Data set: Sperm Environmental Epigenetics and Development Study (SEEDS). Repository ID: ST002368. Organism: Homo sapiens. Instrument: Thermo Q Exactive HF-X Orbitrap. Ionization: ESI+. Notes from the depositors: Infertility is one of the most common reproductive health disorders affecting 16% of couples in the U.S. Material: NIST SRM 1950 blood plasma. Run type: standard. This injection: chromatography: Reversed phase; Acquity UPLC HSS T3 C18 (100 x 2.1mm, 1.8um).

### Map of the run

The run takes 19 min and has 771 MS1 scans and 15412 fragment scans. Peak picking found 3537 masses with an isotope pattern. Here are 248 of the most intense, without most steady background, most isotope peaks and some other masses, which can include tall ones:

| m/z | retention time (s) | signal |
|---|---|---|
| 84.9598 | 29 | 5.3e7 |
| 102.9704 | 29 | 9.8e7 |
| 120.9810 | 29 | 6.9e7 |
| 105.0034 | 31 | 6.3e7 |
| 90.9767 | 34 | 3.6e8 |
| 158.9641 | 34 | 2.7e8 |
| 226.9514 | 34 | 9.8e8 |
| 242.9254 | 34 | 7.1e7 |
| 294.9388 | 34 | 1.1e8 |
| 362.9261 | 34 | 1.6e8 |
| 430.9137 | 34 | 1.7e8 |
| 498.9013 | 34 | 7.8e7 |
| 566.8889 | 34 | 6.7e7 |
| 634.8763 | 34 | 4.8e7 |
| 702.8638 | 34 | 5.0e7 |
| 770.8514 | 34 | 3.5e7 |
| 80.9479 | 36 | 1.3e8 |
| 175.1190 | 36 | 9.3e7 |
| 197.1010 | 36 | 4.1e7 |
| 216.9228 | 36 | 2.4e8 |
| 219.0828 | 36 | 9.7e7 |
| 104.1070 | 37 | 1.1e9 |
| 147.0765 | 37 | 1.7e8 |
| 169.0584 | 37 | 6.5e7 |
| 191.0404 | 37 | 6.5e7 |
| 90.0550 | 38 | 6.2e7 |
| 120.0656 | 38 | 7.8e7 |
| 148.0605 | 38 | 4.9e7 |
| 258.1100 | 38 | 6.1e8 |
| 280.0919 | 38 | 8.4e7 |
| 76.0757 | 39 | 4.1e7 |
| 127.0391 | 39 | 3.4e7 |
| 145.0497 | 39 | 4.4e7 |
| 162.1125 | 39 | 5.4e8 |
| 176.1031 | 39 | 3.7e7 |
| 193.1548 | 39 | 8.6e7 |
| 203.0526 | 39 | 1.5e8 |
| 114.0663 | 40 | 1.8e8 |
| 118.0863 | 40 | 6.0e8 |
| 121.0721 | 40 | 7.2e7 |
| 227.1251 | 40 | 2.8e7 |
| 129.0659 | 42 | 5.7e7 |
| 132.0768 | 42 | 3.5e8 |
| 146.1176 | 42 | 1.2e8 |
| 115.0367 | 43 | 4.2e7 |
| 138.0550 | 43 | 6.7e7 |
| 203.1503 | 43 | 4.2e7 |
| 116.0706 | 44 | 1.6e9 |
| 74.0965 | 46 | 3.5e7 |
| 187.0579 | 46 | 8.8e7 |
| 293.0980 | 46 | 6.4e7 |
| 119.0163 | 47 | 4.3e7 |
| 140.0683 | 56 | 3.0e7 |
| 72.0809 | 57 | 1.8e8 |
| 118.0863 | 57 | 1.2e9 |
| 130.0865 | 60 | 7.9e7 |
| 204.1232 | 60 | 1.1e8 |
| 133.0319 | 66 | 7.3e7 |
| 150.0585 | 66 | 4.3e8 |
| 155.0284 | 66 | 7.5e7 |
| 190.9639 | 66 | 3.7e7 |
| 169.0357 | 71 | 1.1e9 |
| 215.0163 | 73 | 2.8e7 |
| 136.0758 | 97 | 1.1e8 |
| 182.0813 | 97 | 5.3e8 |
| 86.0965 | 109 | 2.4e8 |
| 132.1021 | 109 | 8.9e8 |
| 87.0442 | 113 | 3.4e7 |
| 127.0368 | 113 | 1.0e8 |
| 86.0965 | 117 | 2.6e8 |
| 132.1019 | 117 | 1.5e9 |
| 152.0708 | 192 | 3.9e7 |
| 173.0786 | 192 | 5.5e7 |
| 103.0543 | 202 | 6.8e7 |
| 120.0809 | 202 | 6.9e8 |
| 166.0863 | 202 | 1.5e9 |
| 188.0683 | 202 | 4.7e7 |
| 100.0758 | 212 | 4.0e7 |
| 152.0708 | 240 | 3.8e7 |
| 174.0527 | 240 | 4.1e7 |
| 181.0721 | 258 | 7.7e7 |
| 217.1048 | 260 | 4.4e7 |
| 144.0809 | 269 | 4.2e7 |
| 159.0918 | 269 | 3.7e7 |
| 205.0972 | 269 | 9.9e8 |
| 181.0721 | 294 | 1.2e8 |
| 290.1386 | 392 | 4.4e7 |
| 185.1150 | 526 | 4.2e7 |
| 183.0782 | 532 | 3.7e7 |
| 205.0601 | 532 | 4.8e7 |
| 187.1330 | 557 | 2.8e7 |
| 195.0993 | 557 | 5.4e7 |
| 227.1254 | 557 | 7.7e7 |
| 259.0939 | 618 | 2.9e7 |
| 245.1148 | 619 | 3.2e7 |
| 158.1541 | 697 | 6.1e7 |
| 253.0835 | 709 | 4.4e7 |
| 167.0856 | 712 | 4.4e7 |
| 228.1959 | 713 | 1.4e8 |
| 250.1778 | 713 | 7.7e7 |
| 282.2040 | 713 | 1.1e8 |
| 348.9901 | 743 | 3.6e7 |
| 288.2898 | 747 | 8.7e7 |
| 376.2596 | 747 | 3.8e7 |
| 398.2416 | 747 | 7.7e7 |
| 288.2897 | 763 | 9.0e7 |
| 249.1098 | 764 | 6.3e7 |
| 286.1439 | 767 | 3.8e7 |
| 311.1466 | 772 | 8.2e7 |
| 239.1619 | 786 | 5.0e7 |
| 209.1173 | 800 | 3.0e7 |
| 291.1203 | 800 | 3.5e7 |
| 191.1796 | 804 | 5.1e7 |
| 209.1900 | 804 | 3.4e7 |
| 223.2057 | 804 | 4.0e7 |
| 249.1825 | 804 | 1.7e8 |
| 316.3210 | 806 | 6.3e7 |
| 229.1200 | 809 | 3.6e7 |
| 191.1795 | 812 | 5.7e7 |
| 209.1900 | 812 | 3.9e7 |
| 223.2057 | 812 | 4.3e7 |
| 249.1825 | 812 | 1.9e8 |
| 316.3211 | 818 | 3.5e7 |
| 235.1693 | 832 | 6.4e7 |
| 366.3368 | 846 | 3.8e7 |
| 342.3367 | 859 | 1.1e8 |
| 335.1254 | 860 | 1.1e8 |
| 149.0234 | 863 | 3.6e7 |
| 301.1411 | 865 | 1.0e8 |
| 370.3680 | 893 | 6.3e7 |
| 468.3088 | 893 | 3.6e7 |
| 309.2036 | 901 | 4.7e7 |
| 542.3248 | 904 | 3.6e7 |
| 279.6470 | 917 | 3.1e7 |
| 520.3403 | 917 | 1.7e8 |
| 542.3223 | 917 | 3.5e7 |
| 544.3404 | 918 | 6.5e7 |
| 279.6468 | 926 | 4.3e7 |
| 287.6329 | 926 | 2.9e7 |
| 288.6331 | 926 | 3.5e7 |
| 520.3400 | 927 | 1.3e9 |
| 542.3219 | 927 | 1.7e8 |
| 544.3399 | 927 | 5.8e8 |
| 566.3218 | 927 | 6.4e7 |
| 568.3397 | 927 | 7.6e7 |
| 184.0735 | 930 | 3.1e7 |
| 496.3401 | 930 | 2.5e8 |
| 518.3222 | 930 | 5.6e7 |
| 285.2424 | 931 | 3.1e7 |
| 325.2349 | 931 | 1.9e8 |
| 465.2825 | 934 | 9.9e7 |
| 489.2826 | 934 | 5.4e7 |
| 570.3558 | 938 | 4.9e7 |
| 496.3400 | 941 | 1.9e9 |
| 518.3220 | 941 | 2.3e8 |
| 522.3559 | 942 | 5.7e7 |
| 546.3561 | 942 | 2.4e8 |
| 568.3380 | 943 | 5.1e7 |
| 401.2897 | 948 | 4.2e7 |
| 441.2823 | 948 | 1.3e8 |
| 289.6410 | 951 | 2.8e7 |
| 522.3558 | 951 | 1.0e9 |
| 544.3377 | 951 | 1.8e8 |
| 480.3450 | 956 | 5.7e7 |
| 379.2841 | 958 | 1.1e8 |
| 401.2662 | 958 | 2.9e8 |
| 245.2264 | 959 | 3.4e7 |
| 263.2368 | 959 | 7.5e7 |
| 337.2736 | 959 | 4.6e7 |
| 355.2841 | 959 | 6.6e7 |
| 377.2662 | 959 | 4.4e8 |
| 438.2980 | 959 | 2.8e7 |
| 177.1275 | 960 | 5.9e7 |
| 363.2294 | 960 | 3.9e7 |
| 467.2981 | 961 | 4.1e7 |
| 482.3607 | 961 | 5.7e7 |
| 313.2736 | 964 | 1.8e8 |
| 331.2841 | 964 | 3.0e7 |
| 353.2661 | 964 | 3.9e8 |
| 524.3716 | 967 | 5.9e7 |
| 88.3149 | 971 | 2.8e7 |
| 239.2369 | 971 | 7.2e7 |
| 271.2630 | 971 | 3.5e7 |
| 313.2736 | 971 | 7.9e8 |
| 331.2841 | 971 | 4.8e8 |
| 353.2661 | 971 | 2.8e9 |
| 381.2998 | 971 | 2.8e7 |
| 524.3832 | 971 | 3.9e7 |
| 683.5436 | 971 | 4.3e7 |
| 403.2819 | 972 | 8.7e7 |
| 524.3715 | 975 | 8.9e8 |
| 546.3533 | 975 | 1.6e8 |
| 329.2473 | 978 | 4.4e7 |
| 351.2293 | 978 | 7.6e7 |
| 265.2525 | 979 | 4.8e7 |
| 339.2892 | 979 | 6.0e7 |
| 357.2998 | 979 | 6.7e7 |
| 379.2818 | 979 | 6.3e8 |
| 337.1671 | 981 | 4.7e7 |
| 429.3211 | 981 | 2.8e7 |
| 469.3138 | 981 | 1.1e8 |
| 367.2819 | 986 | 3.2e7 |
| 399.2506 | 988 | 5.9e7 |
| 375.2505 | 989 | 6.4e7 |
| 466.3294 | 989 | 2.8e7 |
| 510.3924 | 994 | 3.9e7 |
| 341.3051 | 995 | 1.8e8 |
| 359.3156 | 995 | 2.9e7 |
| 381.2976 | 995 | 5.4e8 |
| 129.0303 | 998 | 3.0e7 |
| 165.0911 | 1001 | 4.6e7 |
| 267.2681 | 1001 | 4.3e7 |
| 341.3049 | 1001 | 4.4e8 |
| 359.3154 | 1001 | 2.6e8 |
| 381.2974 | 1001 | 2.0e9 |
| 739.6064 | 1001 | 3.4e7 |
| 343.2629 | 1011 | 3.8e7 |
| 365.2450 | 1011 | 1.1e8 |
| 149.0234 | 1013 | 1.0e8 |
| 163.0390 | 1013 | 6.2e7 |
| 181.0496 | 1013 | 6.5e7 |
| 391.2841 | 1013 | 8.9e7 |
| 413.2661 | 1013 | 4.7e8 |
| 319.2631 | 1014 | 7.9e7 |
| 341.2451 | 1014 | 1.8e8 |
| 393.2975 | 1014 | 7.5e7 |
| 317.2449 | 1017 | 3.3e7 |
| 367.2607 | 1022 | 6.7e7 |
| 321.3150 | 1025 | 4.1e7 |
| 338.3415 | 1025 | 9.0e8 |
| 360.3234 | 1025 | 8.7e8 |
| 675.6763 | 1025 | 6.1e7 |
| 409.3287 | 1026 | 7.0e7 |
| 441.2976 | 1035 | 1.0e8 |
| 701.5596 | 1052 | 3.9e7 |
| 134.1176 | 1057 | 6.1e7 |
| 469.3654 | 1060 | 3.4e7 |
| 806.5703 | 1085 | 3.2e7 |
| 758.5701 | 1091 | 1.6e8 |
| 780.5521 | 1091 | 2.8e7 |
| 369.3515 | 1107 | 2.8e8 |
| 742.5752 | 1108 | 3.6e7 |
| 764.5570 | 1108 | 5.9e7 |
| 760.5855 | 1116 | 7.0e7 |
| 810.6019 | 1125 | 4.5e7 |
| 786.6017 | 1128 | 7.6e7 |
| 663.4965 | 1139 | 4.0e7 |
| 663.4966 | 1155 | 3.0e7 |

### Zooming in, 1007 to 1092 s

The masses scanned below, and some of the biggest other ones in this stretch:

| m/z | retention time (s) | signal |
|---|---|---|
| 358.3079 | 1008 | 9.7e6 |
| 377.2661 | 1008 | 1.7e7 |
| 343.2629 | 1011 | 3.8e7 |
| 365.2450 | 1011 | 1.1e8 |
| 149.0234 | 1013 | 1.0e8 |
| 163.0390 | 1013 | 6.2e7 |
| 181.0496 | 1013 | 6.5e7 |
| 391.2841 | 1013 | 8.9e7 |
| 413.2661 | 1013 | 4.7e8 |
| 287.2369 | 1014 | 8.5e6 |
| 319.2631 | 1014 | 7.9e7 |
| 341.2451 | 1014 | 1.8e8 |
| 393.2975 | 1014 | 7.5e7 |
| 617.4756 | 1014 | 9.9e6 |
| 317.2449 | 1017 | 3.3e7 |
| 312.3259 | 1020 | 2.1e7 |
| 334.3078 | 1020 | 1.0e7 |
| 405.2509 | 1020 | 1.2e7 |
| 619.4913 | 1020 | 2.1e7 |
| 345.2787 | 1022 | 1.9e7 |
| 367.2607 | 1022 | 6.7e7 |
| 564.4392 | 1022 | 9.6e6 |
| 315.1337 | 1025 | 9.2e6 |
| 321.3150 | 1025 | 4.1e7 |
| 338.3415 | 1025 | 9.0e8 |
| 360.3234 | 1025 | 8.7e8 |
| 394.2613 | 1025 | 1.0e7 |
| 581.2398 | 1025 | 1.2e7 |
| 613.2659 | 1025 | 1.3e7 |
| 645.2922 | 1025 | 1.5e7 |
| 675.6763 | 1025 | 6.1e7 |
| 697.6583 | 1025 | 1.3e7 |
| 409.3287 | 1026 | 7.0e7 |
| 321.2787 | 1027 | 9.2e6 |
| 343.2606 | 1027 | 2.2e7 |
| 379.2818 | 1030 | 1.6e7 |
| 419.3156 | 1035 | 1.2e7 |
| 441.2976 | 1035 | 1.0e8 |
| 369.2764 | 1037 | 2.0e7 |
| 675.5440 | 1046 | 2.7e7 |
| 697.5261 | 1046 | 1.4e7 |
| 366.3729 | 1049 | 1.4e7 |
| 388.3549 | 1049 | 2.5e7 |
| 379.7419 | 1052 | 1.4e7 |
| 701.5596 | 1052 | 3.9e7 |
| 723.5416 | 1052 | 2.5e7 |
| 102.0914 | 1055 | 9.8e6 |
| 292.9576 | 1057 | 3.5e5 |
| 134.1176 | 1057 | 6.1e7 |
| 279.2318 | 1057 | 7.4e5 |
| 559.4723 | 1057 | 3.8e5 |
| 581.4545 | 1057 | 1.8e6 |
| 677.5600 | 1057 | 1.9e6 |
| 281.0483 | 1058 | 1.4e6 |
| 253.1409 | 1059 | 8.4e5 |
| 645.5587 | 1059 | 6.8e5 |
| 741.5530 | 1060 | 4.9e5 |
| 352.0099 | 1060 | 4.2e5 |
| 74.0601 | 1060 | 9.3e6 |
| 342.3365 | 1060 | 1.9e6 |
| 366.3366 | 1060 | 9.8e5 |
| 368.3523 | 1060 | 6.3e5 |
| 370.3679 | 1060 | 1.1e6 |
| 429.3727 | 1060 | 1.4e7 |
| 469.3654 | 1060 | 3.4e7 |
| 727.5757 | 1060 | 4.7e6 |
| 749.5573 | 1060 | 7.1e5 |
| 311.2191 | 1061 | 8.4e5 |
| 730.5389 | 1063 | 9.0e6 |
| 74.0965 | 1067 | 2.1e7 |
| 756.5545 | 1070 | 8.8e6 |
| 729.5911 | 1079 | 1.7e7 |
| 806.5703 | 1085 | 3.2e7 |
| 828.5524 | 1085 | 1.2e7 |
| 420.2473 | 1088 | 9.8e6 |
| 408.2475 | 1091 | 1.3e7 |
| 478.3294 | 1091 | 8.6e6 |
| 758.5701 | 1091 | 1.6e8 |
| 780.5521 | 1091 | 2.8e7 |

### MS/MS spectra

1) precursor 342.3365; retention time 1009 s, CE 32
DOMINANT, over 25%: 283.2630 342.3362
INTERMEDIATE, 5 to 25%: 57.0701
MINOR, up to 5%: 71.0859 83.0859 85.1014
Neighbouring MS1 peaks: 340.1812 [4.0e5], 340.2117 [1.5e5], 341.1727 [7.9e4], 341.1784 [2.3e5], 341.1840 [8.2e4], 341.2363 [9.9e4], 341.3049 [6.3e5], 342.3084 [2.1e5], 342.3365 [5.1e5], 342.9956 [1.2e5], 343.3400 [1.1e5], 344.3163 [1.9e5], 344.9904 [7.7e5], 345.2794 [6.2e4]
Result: Ion C21H44NO2+, likely [M]+ of C21H44NO2; structure open.
Annotated peaks: 57.0701: C4H9+ | 283.2630: C18H35O2+ (C3H9N lost) | 342.3362: C21H44NO2+ (precursor)
Candidates for C21H44NO2 [M]+, with the chance of each: hexadecanoylcholine, CCCCCCCCCCCCCCCC(=O)OCC[N+](C)(C)C, p=0.54 | other, p=0.46

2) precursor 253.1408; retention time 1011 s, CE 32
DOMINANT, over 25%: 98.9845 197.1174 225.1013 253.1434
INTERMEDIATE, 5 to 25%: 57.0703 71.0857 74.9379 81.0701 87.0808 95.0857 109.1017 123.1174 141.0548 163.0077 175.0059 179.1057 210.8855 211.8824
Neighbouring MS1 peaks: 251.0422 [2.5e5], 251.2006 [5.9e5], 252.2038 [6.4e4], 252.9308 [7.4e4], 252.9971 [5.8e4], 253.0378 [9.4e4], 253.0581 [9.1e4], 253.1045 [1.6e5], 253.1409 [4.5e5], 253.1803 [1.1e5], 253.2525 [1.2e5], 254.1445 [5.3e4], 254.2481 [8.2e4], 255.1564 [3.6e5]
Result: Low-mass fragments fit 123.1174 C9H15+, 109.1017 C8H13+, 95.0857 C7H11+, 87.0808 C5H11O+, 81.0701 C6H9+, 71.0857 C5H11+, 57.0703 C4H9+. The spectrum may be mixed.

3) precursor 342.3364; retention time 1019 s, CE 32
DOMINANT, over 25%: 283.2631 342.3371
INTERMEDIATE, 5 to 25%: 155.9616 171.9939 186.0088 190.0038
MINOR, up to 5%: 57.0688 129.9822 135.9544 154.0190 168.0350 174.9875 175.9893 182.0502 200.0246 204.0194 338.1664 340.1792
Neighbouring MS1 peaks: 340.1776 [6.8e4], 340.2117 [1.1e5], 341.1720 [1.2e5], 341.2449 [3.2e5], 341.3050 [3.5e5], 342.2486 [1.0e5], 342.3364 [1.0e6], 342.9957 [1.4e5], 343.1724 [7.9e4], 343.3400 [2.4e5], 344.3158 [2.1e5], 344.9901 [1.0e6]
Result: Tentatively hexadecanoylcholine, CCCCCCCCCCCCCCCC(=O)OCC[N+](C)(C)C or a related isomer (C21H44NO2, [M]+).
Annotated peaks: 283.2631: C18H35O2+ (C3H9N lost) | 342.3371: C21H44NO2+ (precursor)

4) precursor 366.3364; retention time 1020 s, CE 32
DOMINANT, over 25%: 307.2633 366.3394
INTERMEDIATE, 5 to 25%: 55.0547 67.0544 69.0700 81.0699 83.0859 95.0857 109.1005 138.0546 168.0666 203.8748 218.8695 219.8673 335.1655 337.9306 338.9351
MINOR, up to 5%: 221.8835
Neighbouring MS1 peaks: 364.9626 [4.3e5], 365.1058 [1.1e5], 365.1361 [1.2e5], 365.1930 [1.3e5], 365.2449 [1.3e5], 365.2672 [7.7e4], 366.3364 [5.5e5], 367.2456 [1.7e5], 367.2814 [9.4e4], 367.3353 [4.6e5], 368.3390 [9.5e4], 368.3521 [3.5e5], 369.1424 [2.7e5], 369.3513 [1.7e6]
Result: Tentative formulas, best first: C23H44NO2+ 0.56. If right, neutral C23H43NO2, [M+H]+. If C23H44NO2+: fragments: 307.2633 C20H35O2+, 109.1005 C8H13+, 95.0857 C7H11+, 83.0859 C6H11+, 81.0699 C6H9+, 69.0700 C5H9+, 67.0544 C5H7+, 55.0547 C4H7+. Mass differences fit C3H9N to 307.2633.

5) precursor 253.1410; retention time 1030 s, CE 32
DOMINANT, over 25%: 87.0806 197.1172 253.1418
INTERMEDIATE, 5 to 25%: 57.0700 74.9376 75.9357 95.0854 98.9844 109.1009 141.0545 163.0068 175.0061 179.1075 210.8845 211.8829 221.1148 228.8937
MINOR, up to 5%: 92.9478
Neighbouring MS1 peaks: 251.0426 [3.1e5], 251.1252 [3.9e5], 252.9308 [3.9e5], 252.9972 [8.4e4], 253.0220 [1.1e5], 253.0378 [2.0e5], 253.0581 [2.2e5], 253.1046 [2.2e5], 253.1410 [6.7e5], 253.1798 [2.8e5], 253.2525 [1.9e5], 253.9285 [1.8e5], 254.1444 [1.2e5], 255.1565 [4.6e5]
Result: Ion formula probably C12H22NaO4+. This spectrum alone may not be enough to confirm it. The spectrum may be mixed.
Annotated peaks: 57.0700: C4H9+ | 87.0806: C5H11O+ | 95.0854: C7H11+ | 109.1009: C8H13+ | 141.0545: C7H9O3+ | 179.1075: C11H15O2+ | 197.1172: C11H17O3+ | 221.1148: C11H18NaO3+ (CH4O lost) | 253.1418: C12H22NaO4+ (precursor)

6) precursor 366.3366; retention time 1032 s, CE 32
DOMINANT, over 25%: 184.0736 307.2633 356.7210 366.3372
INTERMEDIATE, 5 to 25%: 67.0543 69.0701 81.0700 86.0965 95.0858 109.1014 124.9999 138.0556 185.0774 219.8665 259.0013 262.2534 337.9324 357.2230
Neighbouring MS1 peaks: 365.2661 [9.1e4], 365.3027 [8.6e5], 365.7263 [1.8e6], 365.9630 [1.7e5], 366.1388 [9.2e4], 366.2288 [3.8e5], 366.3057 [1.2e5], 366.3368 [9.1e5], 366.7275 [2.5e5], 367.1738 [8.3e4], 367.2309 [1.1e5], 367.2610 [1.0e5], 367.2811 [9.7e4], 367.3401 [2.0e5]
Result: Mass differences fit C3H9N to 307.2633. Low-mass fragments fit 138.0556 C7H8NO2+, 109.1014 C8H13+, 95.0858 C7H11+, 86.0965 C5H12N+, 81.0700 C6H9+, 69.0701 C5H9+, 67.0543 C5H7+. The spectrum may be mixed.

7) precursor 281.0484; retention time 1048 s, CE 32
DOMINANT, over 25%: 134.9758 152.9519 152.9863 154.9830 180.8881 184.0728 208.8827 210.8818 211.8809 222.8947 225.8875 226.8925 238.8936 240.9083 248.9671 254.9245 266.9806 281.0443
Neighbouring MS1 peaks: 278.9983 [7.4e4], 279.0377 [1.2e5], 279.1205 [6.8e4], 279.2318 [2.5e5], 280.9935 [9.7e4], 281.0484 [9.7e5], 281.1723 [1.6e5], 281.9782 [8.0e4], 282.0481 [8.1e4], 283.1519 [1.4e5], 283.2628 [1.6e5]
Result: Likely inorganic or metal-containing ion.

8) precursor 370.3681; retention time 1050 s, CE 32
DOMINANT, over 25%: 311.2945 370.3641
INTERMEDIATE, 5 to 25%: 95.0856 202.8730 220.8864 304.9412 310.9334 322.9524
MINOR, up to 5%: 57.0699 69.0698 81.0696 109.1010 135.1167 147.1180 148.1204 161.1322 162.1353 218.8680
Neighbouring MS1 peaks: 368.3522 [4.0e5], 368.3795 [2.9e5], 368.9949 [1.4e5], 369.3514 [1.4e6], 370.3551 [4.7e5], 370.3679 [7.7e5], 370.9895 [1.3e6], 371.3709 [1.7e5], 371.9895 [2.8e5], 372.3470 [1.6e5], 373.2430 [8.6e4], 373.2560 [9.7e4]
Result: Tentative formulas, best first: C23H48NO2+ 0.72. If right, neutral C23H47NO2, [M+H]+. If C23H48NO2+: assigned ions: 311.2945 C20H39O2+, 109.1010 C8H13+, 95.0856 C7H11+. Mass differences fit C3H9N to 311.2945. The spectrum may be mixed.

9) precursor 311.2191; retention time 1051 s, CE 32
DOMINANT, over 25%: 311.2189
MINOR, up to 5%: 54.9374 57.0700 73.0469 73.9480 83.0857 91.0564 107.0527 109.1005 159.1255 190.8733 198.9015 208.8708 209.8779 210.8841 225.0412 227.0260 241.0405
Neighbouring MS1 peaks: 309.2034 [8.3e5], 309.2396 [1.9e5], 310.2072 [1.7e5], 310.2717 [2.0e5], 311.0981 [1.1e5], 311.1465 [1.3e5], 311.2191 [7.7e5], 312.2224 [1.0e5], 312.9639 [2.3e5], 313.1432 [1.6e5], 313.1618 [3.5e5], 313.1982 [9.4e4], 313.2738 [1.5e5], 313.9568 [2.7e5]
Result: Probably not a sample metabolite as such: magnesium adduct ion, MgC18H32ONa+.

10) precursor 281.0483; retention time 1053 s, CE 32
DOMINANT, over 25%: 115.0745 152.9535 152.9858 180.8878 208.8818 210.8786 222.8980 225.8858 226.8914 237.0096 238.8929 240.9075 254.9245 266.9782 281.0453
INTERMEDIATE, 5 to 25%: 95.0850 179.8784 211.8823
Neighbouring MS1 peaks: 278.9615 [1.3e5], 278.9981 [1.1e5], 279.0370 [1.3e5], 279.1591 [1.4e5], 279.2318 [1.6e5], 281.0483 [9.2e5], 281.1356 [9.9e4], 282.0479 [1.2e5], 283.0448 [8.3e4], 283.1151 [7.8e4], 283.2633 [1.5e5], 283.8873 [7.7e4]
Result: Likely inorganic or metal-containing ion.

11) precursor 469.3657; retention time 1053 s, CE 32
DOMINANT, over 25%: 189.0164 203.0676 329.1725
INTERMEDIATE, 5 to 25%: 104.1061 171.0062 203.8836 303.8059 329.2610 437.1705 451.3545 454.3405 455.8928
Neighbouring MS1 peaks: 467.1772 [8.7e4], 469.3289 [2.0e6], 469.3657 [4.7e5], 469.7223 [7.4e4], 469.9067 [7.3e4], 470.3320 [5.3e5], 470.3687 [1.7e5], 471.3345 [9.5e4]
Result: Ion formula C29H50NaO3+; adduct and structure open. Another ion of the same compound would help confirm this. The spectrum may be mixed.

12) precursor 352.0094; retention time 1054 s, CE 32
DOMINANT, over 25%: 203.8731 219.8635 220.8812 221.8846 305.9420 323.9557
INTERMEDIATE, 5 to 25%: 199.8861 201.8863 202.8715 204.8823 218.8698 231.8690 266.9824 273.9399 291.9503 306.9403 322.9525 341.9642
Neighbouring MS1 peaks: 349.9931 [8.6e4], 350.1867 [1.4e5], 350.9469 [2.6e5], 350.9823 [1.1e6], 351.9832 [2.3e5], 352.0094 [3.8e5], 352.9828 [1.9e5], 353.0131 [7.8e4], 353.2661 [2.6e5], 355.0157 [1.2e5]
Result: Likely inorganic or metal-containing ion.

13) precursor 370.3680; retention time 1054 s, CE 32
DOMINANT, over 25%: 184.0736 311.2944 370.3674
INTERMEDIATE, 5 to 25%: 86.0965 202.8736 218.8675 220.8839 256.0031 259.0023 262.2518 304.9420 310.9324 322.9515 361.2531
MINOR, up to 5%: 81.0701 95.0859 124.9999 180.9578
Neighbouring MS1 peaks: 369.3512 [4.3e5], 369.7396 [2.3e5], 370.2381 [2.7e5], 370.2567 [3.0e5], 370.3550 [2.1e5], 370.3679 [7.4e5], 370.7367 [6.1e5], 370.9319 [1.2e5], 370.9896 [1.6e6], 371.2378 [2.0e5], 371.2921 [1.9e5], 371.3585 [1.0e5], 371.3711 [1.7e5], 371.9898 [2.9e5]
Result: Mass differences fit C3H9N to 311.2944. Low-mass fragments fit 86.0965 C5H12N+. The spectrum may be mixed.

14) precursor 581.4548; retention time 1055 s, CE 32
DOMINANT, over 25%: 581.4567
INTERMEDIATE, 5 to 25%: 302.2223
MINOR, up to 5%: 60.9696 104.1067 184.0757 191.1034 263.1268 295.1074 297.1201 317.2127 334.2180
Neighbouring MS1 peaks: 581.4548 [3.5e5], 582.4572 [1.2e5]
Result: Ion formula probably C36H62NaO4+. Another ion of the same compound would help confirm this.

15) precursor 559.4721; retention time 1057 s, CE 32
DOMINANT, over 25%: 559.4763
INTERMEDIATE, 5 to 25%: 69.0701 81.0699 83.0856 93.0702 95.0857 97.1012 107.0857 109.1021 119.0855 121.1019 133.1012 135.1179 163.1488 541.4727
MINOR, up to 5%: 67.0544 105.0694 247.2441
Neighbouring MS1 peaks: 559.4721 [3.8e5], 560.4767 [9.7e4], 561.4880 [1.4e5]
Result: Tentative formulas, best first: C36H63O4+ 0.73. If right, neutral C36H62O4, [M+H]+. If C36H63O4+: peaks explained: 163.1488 C12H19+, 135.1179 C10H15+, 133.1012 C10H13+, 121.1019 C9H13+, 119.0855 C9H11+, 109.1021 C8H13+, 107.0857 C8H11+, 105.0694 C8H9+, 97.1012 C7H13+, 95.0857 C7H11+, 93.0702 C7H9+, 83.0856 C6H11+, 81.0699 C6H9+, 69.0701 C5H9+, 67.0544 C5H7+.

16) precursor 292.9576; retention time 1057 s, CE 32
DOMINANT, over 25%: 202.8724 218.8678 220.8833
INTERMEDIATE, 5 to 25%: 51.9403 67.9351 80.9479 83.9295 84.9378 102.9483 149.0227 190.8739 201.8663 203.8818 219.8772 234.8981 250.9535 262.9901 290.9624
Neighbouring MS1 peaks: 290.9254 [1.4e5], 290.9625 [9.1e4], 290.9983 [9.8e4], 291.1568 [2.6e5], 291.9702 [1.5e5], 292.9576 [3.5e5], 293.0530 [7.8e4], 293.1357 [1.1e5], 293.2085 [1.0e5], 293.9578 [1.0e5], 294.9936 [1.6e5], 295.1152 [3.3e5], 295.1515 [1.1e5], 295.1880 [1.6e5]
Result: Likely inorganic or metal-containing ion.

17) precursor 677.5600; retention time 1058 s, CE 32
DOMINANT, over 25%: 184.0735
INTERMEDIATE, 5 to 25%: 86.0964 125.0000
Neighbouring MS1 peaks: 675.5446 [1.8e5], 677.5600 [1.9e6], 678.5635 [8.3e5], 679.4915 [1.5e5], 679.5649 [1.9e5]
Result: [M+H]+ of SM 32:0;O2, C37H77N2O6P (rule-based lipid annotation).
Annotated peaks: 86.0964: C5H12N+ | 125.0000: C2H6O4P+ | 184.0735: C5H15NO4P+

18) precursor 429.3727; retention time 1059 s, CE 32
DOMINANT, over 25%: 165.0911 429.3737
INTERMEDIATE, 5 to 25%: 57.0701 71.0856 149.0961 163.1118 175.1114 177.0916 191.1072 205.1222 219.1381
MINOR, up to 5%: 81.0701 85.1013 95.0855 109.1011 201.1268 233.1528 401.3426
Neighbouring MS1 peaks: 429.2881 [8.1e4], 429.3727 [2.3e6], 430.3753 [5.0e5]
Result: Ion formula C29H49O2+; adduct and structure open.
Annotated peaks: 57.0701: C4H9+ | 71.0856: C5H11+ | 85.1013: C6H13+ | 95.0855: C7H11+ | 149.0961: C10H13O+ | 163.1118: C11H15O+ | 165.0911: C10H13O2+ | 175.1114: C12H15O+ | 177.0916: C11H13O2+ | 191.1072: C12H15O2+ | 205.1222: C13H17O2+ | 219.1381: C14H19O2+ | 429.3737: C29H49O2+ (precursor)

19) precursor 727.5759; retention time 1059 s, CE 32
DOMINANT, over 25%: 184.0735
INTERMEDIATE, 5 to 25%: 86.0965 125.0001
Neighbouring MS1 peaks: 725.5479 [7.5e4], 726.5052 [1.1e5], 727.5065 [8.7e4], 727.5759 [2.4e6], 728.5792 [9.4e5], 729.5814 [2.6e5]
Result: Lipid: SM 36:3;O2 (C41H79N2O6P, [M+H]+). Only the total of carbons and double bonds is known.
Annotated peaks: 86.0965: C5H12N+ | 125.0001: C2H6O4P+ | 184.0735: C5H15NO4P+

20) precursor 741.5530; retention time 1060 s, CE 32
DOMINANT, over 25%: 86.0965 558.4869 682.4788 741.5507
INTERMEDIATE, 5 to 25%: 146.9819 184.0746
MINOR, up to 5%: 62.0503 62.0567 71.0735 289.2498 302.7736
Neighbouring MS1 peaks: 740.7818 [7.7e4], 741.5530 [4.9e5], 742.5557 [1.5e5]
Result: Ion C39H79N2NaO7P+, likely [M+Na]+ of C39H79N2O7P; structure open. Likely class: Sphingolipids.
Annotated peaks: 86.0965: C5H12N+ | 146.9819: C2H5NaO4P+ | 682.4788: C36H70NNaO7P+ (C3H9N lost) | 741.5507: C39H79N2NaO7P+ (precursor)

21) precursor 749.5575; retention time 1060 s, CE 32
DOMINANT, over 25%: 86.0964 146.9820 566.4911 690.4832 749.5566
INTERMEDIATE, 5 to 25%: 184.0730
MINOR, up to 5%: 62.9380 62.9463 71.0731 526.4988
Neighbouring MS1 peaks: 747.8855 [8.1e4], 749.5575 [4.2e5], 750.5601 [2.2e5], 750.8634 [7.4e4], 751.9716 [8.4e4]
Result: Appears at about the same time as scan 19, and together they fit one molecule, C41H79N2O6P, as [M+H]+ there and [M+Na]+ here. The ion is then C41H79N2NaO6P+.
Annotated peaks: 86.0964: C5H12N+ | 146.9820: C2H5NaO4P+ | 526.4988: C36H64NO+ | 690.4832: C38H70NNaO6P+ (C3H9N lost) | 749.5566: C41H79N2NaO6P+ (precursor)

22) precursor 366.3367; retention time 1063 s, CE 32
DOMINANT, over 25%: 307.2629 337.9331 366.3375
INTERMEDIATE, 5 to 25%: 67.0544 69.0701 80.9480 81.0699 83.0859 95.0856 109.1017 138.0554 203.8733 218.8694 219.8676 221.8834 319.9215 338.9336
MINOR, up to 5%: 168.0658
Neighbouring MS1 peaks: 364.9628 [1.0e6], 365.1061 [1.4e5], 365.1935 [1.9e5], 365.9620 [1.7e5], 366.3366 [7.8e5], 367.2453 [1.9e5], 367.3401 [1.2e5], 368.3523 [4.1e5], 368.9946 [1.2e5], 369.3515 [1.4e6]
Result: Ion C23H44NO2+, likely [M]+ of C23H44NO2; structure open.
Annotated peaks: 67.0544: C5H7+ | 69.0701: C5H9+ | 81.0699: C6H9+ | 83.0859: C6H11+ | 95.0856: C7H11+ | 109.1017: C8H13+ | 307.2629: C20H35O2+ (C3H9N lost) | 366.3375: C23H44NO2+ (precursor)

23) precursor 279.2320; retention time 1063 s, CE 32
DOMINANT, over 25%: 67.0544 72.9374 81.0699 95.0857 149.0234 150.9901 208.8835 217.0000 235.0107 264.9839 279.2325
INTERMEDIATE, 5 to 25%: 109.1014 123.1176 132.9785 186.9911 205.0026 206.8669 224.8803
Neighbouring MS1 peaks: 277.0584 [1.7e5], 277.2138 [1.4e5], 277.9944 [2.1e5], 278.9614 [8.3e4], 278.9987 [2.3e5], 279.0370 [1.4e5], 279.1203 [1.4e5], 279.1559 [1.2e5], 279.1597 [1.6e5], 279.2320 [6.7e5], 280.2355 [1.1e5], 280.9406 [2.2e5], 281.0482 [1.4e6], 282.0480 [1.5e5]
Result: Ion formula probably C18H31O2+. Much of the strong signal is not assigned to this ion. The spectrum may be mixed.

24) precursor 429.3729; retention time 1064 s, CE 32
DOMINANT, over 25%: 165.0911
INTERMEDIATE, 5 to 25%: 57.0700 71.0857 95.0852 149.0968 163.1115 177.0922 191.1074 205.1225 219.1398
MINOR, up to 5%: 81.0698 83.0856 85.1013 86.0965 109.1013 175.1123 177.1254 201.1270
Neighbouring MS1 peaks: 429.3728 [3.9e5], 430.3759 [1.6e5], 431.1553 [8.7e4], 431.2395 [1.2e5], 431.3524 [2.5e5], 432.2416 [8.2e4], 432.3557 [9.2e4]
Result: Tentative formulas, best first: C29H49O2+ 0.84. If C29H49O2+: fragment formulas: 205.1225 C13H17O2+, 201.1270 C14H17O+, 191.1074 C12H15O2+, 165.0911 C10H13O2+, 163.1115 C11H15O+, 149.0968 C10H13O+, 95.0852 C7H11+, 71.0857 C5H11+, 57.0700 C4H9+.

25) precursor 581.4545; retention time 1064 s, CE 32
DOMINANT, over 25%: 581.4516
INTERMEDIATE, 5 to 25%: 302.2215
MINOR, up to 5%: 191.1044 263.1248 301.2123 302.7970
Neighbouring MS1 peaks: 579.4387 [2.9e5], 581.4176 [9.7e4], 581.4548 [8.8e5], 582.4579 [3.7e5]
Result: Tentative formulas, best first: C36H62NaO4+ 0.15.

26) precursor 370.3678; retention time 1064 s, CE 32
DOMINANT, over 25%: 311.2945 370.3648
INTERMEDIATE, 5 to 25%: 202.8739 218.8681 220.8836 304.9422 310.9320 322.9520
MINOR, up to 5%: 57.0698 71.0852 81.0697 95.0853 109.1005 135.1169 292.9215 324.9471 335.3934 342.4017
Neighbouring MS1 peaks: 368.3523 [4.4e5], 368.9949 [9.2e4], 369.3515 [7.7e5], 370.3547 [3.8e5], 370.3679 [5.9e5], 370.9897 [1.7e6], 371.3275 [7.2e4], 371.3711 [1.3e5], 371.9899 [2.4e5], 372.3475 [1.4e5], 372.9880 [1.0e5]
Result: Tentative formulas, best first: C23H48NO2+ 0.58. If right, neutral C23H47NO2, [M+H]+. Mass differences fit C3H9N to 311.2945. The spectrum may be mixed.

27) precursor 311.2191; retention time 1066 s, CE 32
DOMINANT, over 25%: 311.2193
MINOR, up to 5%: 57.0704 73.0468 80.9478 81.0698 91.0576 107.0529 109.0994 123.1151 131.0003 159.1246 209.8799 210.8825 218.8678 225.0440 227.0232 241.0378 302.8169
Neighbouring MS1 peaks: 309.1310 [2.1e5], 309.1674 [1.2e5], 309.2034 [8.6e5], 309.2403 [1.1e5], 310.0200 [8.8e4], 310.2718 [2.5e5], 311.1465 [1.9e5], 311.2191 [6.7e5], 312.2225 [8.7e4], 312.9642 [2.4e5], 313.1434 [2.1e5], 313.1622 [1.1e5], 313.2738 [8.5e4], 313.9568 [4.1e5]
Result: Probably not a sample metabolite as such: magnesium adduct ion, MgC18H32ONa+.

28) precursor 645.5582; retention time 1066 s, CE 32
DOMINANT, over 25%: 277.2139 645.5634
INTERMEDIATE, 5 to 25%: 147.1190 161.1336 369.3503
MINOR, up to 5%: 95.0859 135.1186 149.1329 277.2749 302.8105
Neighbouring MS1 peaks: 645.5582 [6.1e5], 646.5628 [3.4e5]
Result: Tentative formulas, best first: C43H74NaO2+ 0.09. Low-mass fragments fit 149.1329 C11H17+.

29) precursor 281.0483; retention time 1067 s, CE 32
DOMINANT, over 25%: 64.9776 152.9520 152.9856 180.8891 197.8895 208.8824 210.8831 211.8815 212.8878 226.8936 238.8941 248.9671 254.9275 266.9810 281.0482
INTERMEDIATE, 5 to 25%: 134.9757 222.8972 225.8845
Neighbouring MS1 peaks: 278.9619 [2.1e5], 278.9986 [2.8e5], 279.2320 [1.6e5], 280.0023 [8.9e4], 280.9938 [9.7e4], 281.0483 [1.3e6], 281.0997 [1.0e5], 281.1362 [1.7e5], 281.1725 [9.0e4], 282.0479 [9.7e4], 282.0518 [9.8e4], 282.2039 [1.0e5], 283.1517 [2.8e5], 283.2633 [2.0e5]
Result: Likely inorganic or metal-containing ion.

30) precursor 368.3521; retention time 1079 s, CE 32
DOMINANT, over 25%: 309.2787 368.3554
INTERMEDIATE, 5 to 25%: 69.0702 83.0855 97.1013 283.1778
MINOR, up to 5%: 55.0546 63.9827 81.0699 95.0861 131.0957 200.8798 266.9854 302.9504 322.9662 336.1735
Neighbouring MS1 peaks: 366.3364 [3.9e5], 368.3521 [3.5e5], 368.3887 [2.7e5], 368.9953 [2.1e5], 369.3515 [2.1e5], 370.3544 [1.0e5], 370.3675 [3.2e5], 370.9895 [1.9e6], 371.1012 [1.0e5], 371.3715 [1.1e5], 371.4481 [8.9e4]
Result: A weak lead: FA 18:1 ester of choline, C23H46NO2, [M]+. The spectrum may be mixed.
Annotated peaks: 55.0546: C4H7+ | 69.0702: C5H9+ | 81.0699: C6H9+ | 83.0855: C6H11+ | 97.1013: C7H13+ | 309.2787: C20H37O2+ (C3H9N lost) | 368.3554: C23H46NO2+ (precursor)

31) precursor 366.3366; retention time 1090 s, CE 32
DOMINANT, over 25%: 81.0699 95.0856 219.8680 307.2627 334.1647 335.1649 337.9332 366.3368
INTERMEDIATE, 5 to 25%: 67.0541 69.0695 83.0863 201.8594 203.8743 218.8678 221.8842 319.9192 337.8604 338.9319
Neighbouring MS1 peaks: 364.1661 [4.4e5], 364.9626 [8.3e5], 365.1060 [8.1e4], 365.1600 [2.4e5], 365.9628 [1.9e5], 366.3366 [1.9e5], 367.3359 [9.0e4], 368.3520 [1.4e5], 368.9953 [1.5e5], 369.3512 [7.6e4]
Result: Ion C23H44NO2+, likely [M]+ of C23H44NO2; structure open. The spectrum may be mixed.

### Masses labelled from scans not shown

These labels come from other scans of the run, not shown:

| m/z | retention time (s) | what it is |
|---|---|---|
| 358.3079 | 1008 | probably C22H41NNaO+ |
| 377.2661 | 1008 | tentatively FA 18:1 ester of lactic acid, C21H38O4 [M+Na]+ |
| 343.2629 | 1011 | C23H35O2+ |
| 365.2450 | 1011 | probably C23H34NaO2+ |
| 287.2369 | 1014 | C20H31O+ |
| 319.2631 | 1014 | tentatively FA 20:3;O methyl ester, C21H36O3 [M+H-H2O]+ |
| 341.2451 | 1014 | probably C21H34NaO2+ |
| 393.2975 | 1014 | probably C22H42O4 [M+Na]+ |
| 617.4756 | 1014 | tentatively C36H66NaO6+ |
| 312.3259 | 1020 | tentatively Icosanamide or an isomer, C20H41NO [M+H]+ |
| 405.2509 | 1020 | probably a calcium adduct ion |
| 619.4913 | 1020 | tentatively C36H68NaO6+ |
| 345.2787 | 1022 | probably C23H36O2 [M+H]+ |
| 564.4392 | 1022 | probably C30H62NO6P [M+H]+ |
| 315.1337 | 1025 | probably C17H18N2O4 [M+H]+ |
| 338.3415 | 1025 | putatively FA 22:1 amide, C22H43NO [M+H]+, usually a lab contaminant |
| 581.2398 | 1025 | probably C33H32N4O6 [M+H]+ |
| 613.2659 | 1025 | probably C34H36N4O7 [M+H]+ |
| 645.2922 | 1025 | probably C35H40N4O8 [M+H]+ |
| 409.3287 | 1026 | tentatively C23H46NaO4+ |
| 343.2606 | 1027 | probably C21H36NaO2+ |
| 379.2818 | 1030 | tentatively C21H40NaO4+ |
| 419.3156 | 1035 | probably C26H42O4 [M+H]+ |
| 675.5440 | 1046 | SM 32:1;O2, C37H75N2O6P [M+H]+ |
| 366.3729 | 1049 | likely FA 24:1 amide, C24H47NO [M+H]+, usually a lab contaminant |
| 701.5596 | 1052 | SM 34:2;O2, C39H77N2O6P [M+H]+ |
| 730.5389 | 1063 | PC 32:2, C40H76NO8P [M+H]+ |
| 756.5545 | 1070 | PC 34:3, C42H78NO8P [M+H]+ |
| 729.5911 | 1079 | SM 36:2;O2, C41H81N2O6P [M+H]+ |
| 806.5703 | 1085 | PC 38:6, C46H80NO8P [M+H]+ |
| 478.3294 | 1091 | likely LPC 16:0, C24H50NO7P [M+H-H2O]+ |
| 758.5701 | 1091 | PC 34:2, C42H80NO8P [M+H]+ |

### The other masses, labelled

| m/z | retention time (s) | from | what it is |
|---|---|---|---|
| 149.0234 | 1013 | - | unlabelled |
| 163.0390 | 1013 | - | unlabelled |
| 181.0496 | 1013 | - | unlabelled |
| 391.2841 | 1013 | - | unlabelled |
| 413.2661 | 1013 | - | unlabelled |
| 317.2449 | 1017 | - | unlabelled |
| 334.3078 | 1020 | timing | probably [M+Na]+ of the molecule that gives 312.3259 (tentatively Icosanamide or an isomer) |
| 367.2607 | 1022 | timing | probably [M+Na]+ of the molecule that gives 345.2787 (C23H36O2) |
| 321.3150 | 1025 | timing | probably [M+H-NH3]+ of the molecule that gives 338.3415 (putatively FA 22:1 amide), usually a lab contaminant |
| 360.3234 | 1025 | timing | probably [M+Na]+ of the molecule that gives 338.3415 (putatively FA 22:1 amide), usually a lab contaminant |
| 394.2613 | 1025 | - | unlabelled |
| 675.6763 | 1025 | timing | probably [2M+H]+ of the molecule that gives 338.3415 (putatively FA 22:1 amide), usually a lab contaminant |
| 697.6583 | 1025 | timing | probably [2M+Na]+ of the molecule that gives 338.3415 (putatively FA 22:1 amide), usually a lab contaminant |
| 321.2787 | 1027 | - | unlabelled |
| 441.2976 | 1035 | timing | probably [M+Na]+ of the molecule that gives 419.3156 (C26H42O4) |
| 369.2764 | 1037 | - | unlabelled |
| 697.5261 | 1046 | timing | probably [M+Na]+ of the molecule that gives 675.5440 (SM 32:1;O2) |
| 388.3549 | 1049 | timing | probably [M+Na]+ of the molecule that gives 366.3729 (likely FA 24:1 amide), usually a lab contaminant |
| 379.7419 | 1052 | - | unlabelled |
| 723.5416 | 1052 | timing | probably [M+Na]+ of the molecule that gives 701.5596 (SM 34:2;O2) |
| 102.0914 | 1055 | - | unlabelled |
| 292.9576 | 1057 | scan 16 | probably an inorganic or metal-containing ion |
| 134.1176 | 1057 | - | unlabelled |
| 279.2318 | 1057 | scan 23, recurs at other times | tentatively C18H31O2+ (the spectrum may be mixed) (perhaps background, or a peak's tail) |
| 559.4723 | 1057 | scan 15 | unlabelled |
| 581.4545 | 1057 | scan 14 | tentatively C36H62NaO4+ |
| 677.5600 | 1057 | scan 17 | SM 32:0;O2, C37H77N2O6P [M+H]+ |
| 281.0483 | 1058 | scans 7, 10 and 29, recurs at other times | probably an inorganic or metal-containing ion (perhaps background, or a peak's tail) |
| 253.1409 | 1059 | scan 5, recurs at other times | tentatively C12H22NaO4+ (the spectrum may be mixed) (perhaps background, or a peak's tail) |
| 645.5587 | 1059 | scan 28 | unlabelled |
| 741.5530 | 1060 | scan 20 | probably C39H79N2O7P [M+Na]+ |
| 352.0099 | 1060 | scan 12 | probably an inorganic or metal-containing ion |
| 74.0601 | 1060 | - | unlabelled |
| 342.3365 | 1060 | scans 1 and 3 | tentatively hexadecanoylcholine or an isomer, C21H44NO2 [M]+ |
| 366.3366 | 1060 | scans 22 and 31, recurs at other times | probably C23H44NO2 [M]+ (perhaps background, or a peak's tail) |
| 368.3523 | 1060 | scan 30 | tentatively FA 18:1 ester of choline, C23H46NO2 [M]+ (the spectrum may be mixed) |
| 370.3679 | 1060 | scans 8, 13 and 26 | unlabelled |
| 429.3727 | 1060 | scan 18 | C29H49O2+ |
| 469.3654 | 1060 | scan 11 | probably C29H50NaO3+ (the spectrum may be mixed) |
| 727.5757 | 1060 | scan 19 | SM 36:3;O2, C41H79N2O6P [M+H]+ |
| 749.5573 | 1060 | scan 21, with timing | probably [M+Na]+ of the molecule that gives 727.5757 (SM 36:3;O2) |
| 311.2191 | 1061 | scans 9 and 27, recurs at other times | probably a magnesium adduct ion (perhaps background, or a peak's tail) |
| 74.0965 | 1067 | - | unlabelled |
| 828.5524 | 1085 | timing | probably [M+Na]+ of the molecule that gives 806.5703 (PC 38:6) |
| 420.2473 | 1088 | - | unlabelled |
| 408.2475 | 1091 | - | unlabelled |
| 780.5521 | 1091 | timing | probably [M+Na]+ of the molecule that gives 758.5701 (PC 34:2) |

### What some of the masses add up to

- At 1020 s, 2 masses probably come from one molecule, tentatively Icosanamide or an isomer (C20H41NO): 312.3259 [M+H]+ and 334.3078 [M+Na]+.
- At 1022 s, 2 masses probably come from one molecule, C23H36O2: 345.2787 [M+H]+ and 367.2607 [M+Na]+.
- At 1025 s, 5 masses probably come from one molecule, putatively FA 22:1 amide (C22H43NO), usually a lab contaminant: 338.3415 [M+H]+, 360.3234 [M+Na]+, 675.6763 [2M+H]+, 697.6583 [2M+Na]+ and 321.3150 [M+H-NH3]+.
- At 1035 s, 2 masses probably come from one molecule, C26H42O4: 419.3156 [M+H]+ and 441.2976 [M+Na]+.
- At 1046 s, 2 masses probably come from one molecule, SM 32:1;O2 (C37H75N2O6P): 675.5440 [M+H]+ and 697.5261 [M+Na]+.
- At 1049 s, 2 masses probably come from one molecule, likely FA 24:1 amide (C24H47NO), usually a lab contaminant: 366.3729 [M+H]+ and 388.3549 [M+Na]+.
- At 1052 s, 2 masses probably come from one molecule, SM 34:2;O2 (C39H77N2O6P): 701.5596 [M+H]+ and 723.5416 [M+Na]+.
- At 1060 s, 2 masses probably come from one molecule, SM 36:3;O2 (C41H79N2O6P): 727.5757 [M+H]+ and 749.5573 [M+Na]+.
- At 1085 s, 2 masses probably come from one molecule, PC 38:6 (C46H80NO8P): 806.5703 [M+H]+ and 828.5524 [M+Na]+.
- At 1091 s, 2 masses probably come from one molecule, PC 34:2 (C42H80NO8P): 758.5701 [M+H]+ and 780.5521 [M+Na]+.